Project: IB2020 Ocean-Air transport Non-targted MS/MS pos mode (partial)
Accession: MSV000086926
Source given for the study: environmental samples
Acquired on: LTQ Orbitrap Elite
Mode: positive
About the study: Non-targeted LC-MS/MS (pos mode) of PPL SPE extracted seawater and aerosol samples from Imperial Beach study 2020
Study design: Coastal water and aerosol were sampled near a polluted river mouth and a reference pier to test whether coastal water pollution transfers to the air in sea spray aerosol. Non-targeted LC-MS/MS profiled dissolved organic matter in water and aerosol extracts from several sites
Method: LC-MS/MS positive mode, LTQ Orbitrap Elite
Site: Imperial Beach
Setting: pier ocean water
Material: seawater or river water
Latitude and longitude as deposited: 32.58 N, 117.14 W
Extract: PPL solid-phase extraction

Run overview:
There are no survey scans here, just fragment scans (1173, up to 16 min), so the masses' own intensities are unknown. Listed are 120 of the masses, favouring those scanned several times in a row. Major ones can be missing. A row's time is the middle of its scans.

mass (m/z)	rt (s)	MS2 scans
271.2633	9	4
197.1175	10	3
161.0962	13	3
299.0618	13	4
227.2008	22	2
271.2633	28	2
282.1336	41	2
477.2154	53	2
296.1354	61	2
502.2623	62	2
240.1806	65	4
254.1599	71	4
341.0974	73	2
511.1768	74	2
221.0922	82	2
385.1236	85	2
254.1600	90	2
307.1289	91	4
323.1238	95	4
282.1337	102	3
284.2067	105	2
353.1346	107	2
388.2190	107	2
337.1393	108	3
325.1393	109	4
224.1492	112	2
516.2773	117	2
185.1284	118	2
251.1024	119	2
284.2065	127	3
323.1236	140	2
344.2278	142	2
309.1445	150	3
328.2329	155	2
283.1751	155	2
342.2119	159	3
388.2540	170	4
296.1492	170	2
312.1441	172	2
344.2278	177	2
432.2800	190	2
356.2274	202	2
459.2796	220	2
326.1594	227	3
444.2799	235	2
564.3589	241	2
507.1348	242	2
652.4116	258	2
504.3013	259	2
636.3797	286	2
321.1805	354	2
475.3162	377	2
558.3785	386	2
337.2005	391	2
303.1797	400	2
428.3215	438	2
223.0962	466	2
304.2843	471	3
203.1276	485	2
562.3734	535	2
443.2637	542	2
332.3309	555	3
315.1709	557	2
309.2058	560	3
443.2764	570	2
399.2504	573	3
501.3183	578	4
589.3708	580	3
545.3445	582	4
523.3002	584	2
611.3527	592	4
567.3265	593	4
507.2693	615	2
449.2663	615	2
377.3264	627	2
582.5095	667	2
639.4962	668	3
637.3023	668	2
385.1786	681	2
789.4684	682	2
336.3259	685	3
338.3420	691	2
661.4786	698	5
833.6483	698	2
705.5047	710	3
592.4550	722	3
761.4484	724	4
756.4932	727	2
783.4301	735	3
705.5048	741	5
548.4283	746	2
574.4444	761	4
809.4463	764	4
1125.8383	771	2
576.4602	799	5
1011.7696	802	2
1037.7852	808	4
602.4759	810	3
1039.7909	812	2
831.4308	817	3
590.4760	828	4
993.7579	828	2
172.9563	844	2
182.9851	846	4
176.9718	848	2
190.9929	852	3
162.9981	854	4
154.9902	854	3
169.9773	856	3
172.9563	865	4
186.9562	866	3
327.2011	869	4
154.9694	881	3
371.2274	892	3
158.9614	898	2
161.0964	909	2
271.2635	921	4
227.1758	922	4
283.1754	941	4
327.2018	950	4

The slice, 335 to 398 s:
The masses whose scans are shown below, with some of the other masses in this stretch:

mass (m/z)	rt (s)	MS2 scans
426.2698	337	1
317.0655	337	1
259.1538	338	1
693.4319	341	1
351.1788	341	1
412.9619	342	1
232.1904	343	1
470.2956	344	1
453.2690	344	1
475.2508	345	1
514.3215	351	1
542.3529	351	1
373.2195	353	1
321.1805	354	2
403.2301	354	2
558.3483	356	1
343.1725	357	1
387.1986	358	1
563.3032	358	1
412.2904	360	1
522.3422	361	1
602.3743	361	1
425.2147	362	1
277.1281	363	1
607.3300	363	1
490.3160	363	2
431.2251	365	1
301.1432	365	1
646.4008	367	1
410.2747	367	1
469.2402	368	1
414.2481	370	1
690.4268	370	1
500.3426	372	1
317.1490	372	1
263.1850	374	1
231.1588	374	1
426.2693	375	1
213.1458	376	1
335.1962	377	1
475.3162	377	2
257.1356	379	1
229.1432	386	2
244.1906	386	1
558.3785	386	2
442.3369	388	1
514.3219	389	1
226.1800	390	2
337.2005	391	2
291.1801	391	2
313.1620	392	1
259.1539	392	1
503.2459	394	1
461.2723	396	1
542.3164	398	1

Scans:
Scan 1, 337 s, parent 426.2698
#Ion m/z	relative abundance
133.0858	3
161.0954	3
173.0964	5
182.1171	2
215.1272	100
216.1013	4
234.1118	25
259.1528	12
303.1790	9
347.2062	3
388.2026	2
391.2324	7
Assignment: Tentative composition C19H40NO9+. Confidence 0.83.
Peaks:
  234.1118 = C13H16NO3+
  215.1272 = C11H19O4+

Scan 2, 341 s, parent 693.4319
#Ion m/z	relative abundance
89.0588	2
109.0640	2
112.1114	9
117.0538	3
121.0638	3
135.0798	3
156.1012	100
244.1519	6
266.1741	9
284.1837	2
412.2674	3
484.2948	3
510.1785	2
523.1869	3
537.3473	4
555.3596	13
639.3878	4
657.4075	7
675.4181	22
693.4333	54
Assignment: Losses from the precursor: H2O to 675.4181. By mass alone: 156.1012 C8H14NO2+, 112.1114 C7H14N+. No confident formula. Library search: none.

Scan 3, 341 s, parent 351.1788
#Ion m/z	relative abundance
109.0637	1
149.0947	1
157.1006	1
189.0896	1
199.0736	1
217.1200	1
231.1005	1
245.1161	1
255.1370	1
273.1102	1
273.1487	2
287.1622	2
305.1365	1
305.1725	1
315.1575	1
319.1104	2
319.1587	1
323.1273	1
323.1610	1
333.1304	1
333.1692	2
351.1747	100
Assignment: Tentative composition C17H28NaO6+. This scan alone may not settle the call.

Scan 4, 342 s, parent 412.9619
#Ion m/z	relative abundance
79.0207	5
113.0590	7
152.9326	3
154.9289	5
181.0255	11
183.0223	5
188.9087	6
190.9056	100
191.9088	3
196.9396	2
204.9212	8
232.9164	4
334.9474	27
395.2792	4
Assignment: Likely inorganic or metal-containing ion. Confidence 0.80.

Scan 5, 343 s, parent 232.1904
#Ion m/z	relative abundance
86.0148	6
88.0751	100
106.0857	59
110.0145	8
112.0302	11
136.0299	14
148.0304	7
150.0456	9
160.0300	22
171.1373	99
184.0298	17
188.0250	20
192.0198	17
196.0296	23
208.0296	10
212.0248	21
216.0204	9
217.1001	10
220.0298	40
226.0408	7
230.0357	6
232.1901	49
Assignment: C12H26NO3+; most likely C12H25NO3 as [M+H]+. No structure assigned. This scan alone may not settle the call. Confidence 0.88.
Candidates for C12H25NO3 [M+H]+, with the chance of each:
  N,N-bis(2-hydroxyethyl)octanamide, CCCCCCCC(=O)N(CCO)CCO: 0.35
  something else: 0.65
Peaks:
  232.1901 = precursor
  171.1373 = C10H19O2+ (C2H7NO lost)
  106.0857 = C4H12NO2+ (C8H14O lost)
  88.0751 = C4H10NO+ (C8H16O2 lost)

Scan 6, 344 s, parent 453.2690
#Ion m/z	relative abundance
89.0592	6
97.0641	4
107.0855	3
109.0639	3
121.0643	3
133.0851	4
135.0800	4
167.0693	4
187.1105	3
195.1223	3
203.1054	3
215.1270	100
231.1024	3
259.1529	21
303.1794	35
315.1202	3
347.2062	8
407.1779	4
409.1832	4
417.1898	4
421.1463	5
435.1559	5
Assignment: C21H41O10+; most likely C21H40O10 as [M+H]+. No structure assigned. Confidence 0.84.
Peaks:
  303.1794 = C15H27O6+ (C6H14O4 lost)
  259.1529 = C13H23O5+ (C8H18O5 lost)
  215.1270 = C11H19O4+
  89.0592 = C4H9O2+

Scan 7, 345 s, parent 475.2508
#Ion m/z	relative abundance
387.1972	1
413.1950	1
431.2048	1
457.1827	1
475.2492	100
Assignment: Appears at about the same time as scan 6, and the two masses fit one molecule, C21H40O10, as [M+H]+ there and [M+Na]+ here. So this ion is probably C21H40NaO10+.

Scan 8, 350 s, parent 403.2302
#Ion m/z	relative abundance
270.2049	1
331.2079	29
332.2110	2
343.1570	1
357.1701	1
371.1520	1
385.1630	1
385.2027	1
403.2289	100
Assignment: C18H36NaO8+; most likely C18H36O8 as [M+Na]+. No structure assigned. Confidence 0.97. Likely class: Carboxylic acids and derivatives.
Candidates for C18H36O8 [M+Na]+, with the chance of each:
  CCC(C)COCCOCCOCCOCCOCCOCCC(=O)O: 0.27
  CCCCCOCCOCCOCCOCCOCCOCCC(=O)O: 0.22
  CC(O)COC(C)COC(C)COC(C)COC(C)COCCC(=O)O: 0.05
  something else: 0.46
Peaks:
  403.2289 = precursor
  331.2079 = C15H32NaO6+ (C3H4O2 lost)

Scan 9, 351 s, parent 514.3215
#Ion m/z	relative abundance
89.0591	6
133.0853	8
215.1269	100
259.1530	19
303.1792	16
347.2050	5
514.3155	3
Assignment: C23H48NO11+; most likely C23H44O11 as [M+NH4]+. No structure assigned. Confidence 0.88.
Candidates for C23H44O11 [M+NH4]+, with the chance of each:
  O=C(O)CCCCCCCC(=O)OCCOCCOCCOCCOCCOCCOCCO (in silico): 0.15
  O=C(CCCCCCCC(=O)OCCOCCOCCOCCO)OCCOCCOCCO (in silico): 0.07
  something else: 0.78
Peaks:
  514.3155 = precursor
  259.1530 = C13H23O5+
  215.1269 = C11H19O4+
  133.0853 = C6H13O3+
  89.0591 = C4H9O2+

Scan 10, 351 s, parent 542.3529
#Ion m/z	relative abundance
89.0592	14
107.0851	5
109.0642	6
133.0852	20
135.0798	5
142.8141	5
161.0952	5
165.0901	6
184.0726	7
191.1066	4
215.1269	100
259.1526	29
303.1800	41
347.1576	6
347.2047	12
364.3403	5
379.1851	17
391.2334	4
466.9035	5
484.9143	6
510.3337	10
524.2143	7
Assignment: C25H52NO11+; most likely C25H48O11 as [M+NH4]+. No structure assigned. Confidence 0.87.
Peaks:
  259.1526 = C13H23O5+
  215.1269 = C11H19O4+
  191.1066 = C12H15O2+
  165.0901 = C10H13O2+
  161.0952 = C11H13O+
  135.0798 = C9H11O+
  133.0852 = C6H13O3+
  109.0642 = C7H9O+
  107.0851 = C8H11+
  89.0592 = C4H9O2+

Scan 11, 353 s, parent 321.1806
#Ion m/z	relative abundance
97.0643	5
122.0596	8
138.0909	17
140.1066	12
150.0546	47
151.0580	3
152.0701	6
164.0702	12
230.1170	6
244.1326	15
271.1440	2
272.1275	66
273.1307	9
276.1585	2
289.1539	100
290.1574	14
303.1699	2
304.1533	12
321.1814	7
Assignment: C17H25N2O4+; most likely C17H24N2O4 as [M+H]+. No structure assigned. Confidence 0.86.
Peaks:
  321.1814 = precursor
  304.1533 = C17H22NO4+ (NH3 lost)
  289.1539 = C16H21N2O3+ (CH4O lost)
  272.1275 = C16H18NO3+
  244.1326 = C15H18NO2+ (C2H7NO2 lost)
  230.1170 = C14H16NO2+ (C3H9NO2 lost)
  164.0702 = C9H10NO2+ (C8H15NO2 lost)
  152.0701 = C8H10NO2+ (C9H15NO2 lost)
  150.0546 = C8H8NO2+ (C9H17NO2 lost)
  140.1066 = C8H14NO+ (C9H11NO3 lost)
  138.0909 = C8H12NO+ (C9H13NO3 lost)
  122.0596 = C7H8NO+ (C10H17NO3 lost)
  97.0643 = C6H9O+

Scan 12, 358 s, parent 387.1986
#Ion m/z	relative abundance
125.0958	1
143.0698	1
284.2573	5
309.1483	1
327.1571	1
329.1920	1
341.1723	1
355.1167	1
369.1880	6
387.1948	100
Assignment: By mass alone: 143.0698 C7H11O3+, 125.0958 C8H13O+. No confident formula. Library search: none.

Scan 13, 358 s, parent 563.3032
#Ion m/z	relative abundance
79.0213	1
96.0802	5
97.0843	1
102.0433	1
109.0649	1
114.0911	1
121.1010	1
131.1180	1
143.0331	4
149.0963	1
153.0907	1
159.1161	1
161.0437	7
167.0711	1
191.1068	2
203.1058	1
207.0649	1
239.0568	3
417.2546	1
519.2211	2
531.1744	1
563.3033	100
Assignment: C25H48NaO12+; most likely C25H48O12 as [M+Na]+. No structure assigned. Another ion of the same compound would help confirm this. Confidence 0.88.
Peaks:
  563.3033 = precursor
  207.0649 = C11H11O4+
  203.1058 = C13H15O2+
  191.1068 = C12H15O2+
  161.0437 = C6H9O5+
  159.1161 = C12H15+
  153.0907 = C9H13O2+
  149.0963 = C10H13O+
  143.0331 = C6H7O4+
  121.1010 = C9H13+
  109.0649 = C7H9O+

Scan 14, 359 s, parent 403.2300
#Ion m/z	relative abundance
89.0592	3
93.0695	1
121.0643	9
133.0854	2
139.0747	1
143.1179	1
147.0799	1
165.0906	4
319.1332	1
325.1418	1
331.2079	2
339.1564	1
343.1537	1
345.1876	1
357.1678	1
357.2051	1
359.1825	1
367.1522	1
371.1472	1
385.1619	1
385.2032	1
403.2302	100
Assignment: C18H36NaO8+; most likely C18H36O8 as [M+Na]+. No structure assigned. Confidence 0.89. Likely class: Carboxylic acids and derivatives. This scan alone may not settle the call.
Candidates for C18H36O8 [M+Na]+, with the chance of each:
  CCC(C)COCCOCCOCCOCCOCCOCCC(=O)O: 0.24
  CCCCCOCCOCCOCCOCCOCCOCCC(=O)O: 0.19
  CC(O)COC(C)COC(C)COC(C)COC(C)COCCC(=O)O: 0.05
  something else: 0.52
Peaks:
  403.2302 = precursor
  345.1876 = C15H30NaO7+ (C3H6O lost)
  331.2079 = C15H32NaO6+ (C3H4O2 lost)
  165.0906 = C10H13O2+
  147.0799 = C10H11O+
  139.0747 = C8H11O2+
  133.0854 = C6H13O3+
  121.0643 = C8H9O+
  93.0695 = C7H9+
  89.0592 = C4H9O2+

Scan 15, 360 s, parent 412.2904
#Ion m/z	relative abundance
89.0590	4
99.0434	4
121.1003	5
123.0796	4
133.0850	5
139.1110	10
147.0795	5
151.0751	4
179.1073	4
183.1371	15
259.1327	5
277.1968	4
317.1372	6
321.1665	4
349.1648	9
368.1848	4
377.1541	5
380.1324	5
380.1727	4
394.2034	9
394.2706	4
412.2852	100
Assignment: By mass alone: 151.0751 C9H11O2+, 147.0795 C10H11O+, 139.1110 C9H15O+, 133.0850 C6H13O3+, 123.0796 C8H11O+, 121.1003 C9H13+, 99.0434 C5H7O2+, 89.0590 C4H9O2+. No confident formula. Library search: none.

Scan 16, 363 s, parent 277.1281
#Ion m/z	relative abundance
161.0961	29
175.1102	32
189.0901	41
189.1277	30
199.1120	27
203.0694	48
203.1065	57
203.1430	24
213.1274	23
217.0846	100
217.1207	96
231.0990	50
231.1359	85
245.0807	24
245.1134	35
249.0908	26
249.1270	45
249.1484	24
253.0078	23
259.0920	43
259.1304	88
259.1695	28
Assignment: Tentative composition C12H21O7+. This scan alone may not settle the call.

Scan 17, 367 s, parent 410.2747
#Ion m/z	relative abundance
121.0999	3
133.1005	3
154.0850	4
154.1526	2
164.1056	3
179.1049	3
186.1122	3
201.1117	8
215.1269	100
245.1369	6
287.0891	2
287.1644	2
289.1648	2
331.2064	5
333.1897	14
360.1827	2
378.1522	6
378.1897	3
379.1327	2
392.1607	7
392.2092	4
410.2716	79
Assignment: Tentative composition C19H40NO8+. Another ion of the same compound would help confirm this. Confidence 0.59.
Peaks:
  410.2716 = precursor
  333.1897 = C16H29O7+
  215.1269 = C11H19O4+
  201.1117 = C10H17O4+
  154.0850 = C8H12NO2+

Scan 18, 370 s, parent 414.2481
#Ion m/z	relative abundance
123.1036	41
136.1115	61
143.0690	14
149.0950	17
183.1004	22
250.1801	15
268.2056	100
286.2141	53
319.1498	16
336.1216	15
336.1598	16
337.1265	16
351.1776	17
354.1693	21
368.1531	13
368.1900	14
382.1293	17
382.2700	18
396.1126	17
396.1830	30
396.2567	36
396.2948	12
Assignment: Tentative composition C21H36NO7+. This scan alone may not settle the call.

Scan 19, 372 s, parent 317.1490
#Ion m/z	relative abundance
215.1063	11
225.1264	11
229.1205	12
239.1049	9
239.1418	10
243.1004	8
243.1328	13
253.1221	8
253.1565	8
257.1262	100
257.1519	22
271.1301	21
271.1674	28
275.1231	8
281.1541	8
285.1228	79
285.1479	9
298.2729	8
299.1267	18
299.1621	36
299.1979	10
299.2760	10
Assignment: Tentative composition C17H21N2O4+.

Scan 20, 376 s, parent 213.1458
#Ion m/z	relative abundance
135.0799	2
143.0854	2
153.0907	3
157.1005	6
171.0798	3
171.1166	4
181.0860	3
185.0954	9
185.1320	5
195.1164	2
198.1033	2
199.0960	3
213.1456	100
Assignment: By mass alone: 153.0907 C9H13O2+. No confident formula. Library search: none.

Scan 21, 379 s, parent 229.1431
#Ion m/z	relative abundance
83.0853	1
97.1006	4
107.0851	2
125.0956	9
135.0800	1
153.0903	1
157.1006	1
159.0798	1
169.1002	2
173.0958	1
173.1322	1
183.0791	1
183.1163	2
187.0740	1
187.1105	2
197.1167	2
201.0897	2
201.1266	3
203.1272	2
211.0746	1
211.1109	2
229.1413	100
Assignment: Tentative composition C12H21O4+. Confidence 0.65.
Peaks:
  229.1413 = precursor
  203.1272 = C10H19O4+ (C2H2 lost)
  197.1167 = C11H17O3+ (CH4O lost)
  159.0798 = C11H11O+
  157.1006 = C12H13+
  153.0903 = C9H13O2+ (C3H8O2 lost)
  135.0800 = C9H11O+
  125.0956 = C8H13O+ (C4H8O3 lost)
  107.0851 = C8H11+ (C4H10O4 lost)
  97.1006 = C7H13+ (C5H8O4 lost)
  83.0853 = C6H11+ (C6H10O4 lost)

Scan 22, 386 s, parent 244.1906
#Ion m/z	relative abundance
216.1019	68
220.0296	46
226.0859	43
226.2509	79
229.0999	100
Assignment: Tentative composition C13H26NO3+. This scan alone may not settle the call.

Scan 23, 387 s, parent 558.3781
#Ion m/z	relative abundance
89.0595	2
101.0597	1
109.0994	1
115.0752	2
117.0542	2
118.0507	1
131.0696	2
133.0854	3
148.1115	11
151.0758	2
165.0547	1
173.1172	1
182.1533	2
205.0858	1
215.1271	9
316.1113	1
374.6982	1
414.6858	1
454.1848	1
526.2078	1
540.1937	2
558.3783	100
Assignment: By mass alone: 148.1115 C10H14N+, 133.0854 C6H13O3+, 131.0696 C6H11O3+, 117.0542 C5H9O3+, 115.0752 C6H11O2+, 101.0597 C5H9O2+, 89.0595 C4H9O2+. No confident formula. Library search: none.

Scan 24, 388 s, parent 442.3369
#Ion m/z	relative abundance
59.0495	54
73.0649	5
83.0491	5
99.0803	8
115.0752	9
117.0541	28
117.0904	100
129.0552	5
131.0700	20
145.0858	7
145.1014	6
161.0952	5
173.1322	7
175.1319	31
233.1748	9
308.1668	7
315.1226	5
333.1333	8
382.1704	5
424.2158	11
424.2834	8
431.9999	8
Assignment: [M+NH4]+ of C21H44O8, probably PPG (7), CC(O)COC(C)COC(C)COC(C)COC(C)COC(C)COC(C)CO. Confidence 0.85. Likely class: Organooxygen compounds.
Candidates for C21H44O8 [M+NH4]+, with the chance of each:
  PPG (7), CC(O)COC(C)COC(C)COC(C)COC(C)COC(C)COC(C)CO: 0.85
  something else: 0.15
Peaks:
  175.1319 = C9H19O3+
  173.1322 = C13H17+
  161.0952 = C11H13O+
  145.1014 = C11H13+
  145.0858 = C7H13O3+
  131.0700 = C6H11O3+
  117.0904 = C6H13O2+
  117.0541 = C5H9O3+
  115.0752 = C6H11O2+
  99.0803 = C6H11O+
  83.0491 = C5H7O+
  73.0649 = C4H9O+
  59.0495 = C3H7O+

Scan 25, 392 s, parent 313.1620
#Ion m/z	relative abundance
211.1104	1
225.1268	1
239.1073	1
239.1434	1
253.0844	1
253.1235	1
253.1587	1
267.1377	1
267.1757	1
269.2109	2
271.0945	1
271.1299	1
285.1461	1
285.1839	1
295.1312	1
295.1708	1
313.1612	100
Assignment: Tentative composition C14H26NaO6+. This scan alone may not settle the call.

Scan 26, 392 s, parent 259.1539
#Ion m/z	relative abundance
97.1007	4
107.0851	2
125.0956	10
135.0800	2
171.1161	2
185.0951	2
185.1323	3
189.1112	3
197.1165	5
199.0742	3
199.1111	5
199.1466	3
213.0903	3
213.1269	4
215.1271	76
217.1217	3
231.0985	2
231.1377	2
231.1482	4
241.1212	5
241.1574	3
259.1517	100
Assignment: C13H23O5+; most likely C13H22O5 as [M+H]+. No structure assigned. This scan alone may not settle the call. Confidence 0.75.
Candidates, with the chance of each:
  1,4,7-trioxacyclohexadecane-8,16-dione, O=C1CCCCCCCC(=O)OCCOCCO1 as [M+H]+: 0.44
  9-[2-(2-hydroxyethoxy)ethoxy]-9-oxononanoic acid, O=C(O)CCCCCCCC(=O)OCCOCCO as [M+H-H2O]+: 0.04
  bis(2-hydroxyethyl) nonanedioate, O=C(CCCCCCCC(=O)OCCO)OCCO as [M+H-H2O]+: 0.03
  something else: 0.49
Peaks:
  259.1517 = precursor
  215.1271 = C11H19O4+ (C2H4O lost)
  197.1165 = C11H17O3+ (C2H6O2 lost)
  125.0956 = C8H13O+ (C5H10O4 lost)
  97.1007 = C7H13+ (C6H10O5 lost)

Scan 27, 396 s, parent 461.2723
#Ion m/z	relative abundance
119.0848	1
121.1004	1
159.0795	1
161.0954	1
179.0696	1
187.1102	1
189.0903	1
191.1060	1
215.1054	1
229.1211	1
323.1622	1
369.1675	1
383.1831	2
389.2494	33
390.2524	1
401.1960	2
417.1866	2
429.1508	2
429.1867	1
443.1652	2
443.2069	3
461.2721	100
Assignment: C21H42NaO9+; most likely C21H42O9 as [M+Na]+. No structure assigned. This scan alone may not settle the call. Confidence 0.92.
Candidates for C21H42O9 [M+Na]+, with the chance of each:
  CCCCCCOCCOCCOCCOCCOCCOCCOCCC(=O)O: 0.42
  CC(O)COC(C)COC(C)COC(C)COC(C)COC(C)COCCC(=O)O: 0.06
  something else: 0.52
Peaks:
  461.2721 = precursor
  389.2494 = C18H38NaO7+ (C3H4O2 lost)
  191.1060 = C12H15O2+
  161.0954 = C11H13O+
  159.0795 = C11H11O+
  121.1004 = C9H13+

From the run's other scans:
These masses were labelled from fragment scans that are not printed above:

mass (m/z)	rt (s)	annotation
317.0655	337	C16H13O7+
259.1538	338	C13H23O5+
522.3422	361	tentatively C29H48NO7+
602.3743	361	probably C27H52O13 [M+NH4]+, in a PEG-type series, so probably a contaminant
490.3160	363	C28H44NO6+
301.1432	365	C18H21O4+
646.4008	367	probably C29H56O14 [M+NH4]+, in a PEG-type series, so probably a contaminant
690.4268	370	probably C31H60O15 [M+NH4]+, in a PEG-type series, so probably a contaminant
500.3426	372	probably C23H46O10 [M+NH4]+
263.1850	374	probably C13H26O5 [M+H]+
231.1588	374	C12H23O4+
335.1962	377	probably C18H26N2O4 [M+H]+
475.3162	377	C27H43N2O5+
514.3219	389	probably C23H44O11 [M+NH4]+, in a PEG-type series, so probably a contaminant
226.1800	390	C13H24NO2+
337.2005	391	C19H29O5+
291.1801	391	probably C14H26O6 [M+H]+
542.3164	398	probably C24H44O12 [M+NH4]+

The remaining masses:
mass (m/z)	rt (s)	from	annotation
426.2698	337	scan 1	tentatively C19H40NO9+, in a PEG-type series, so probably a contaminant
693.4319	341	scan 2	no label
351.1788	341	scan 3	tentatively C17H28NaO6+
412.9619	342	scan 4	probably an inorganic or metal-containing ion
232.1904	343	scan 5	probably C12H25NO3 [M+H]+
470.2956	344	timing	probably [M+NH4]+ of the molecule that gives 453.2690 (C21H40O10)
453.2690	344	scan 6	probably C21H40O10 [M+H]+
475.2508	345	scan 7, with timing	probably [M+Na]+ of the molecule that gives 453.2690 (C21H40O10)
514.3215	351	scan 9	probably C23H44O11 [M+NH4]+, in a PEG-type series, so probably a contaminant
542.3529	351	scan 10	probably C25H48O11 [M+NH4]+
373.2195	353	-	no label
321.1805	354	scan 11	probably C17H24N2O4 [M+H]+
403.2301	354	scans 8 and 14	probably C18H36O8 [M+Na]+
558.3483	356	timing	probably [M+NH4]+ of the molecule that gives 563.3032 (C25H48O12)
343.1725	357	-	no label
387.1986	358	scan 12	no label
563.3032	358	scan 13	probably C25H48O12 [M+Na]+
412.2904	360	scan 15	no label
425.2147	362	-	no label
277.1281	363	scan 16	tentatively C12H21O7+
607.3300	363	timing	probably [M+Na]+ of the molecule that gives 602.3743 (C27H52O13), in a PEG-type series, so probably a contaminant
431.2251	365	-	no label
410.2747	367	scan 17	tentatively C19H40NO8+
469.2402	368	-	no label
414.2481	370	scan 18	tentatively C21H36NO7+
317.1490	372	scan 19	tentatively C17H21N2O4+
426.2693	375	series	likely an ethoxylated polymer, one of a series 44.026 Da apart in neutral mass
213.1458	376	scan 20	no label
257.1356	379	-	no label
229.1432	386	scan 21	tentatively C12H21O4+
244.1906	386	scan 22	tentatively C13H26NO3+
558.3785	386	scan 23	no label
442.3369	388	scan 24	likely PPG (7), C21H44O8 [M+NH4]+, usually a lab contaminant
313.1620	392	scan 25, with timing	probably [M+Na]+ of the molecule that gives 291.1801 (C14H26O6)
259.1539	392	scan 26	probably C13H22O5 [M+H]+
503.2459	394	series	likely an ethoxylated polymer, one of a series 44.026 Da apart in neutral mass
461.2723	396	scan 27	probably C21H42O9 [M+Na]+

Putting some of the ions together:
- At 344 s, 3 masses probably come from one molecule, C21H40O10: 453.2690 [M+H]+, 475.2508 [M+Na]+ and 470.2956 [M+NH4]+.
- At 358 s, 2 masses probably come from one molecule, C25H48O12: 563.3032 [M+Na]+ and 558.3483 [M+NH4]+.
- At 361 s, 2 masses probably come from one molecule, C27H52O13, in a PEG-type series, so probably a contaminant: 602.3743 [M+NH4]+ and 607.3300 [M+Na]+.
- At 391 s, 2 masses probably come from one molecule, C14H26O6: 291.1801 [M+H]+ and 313.1620 [M+Na]+.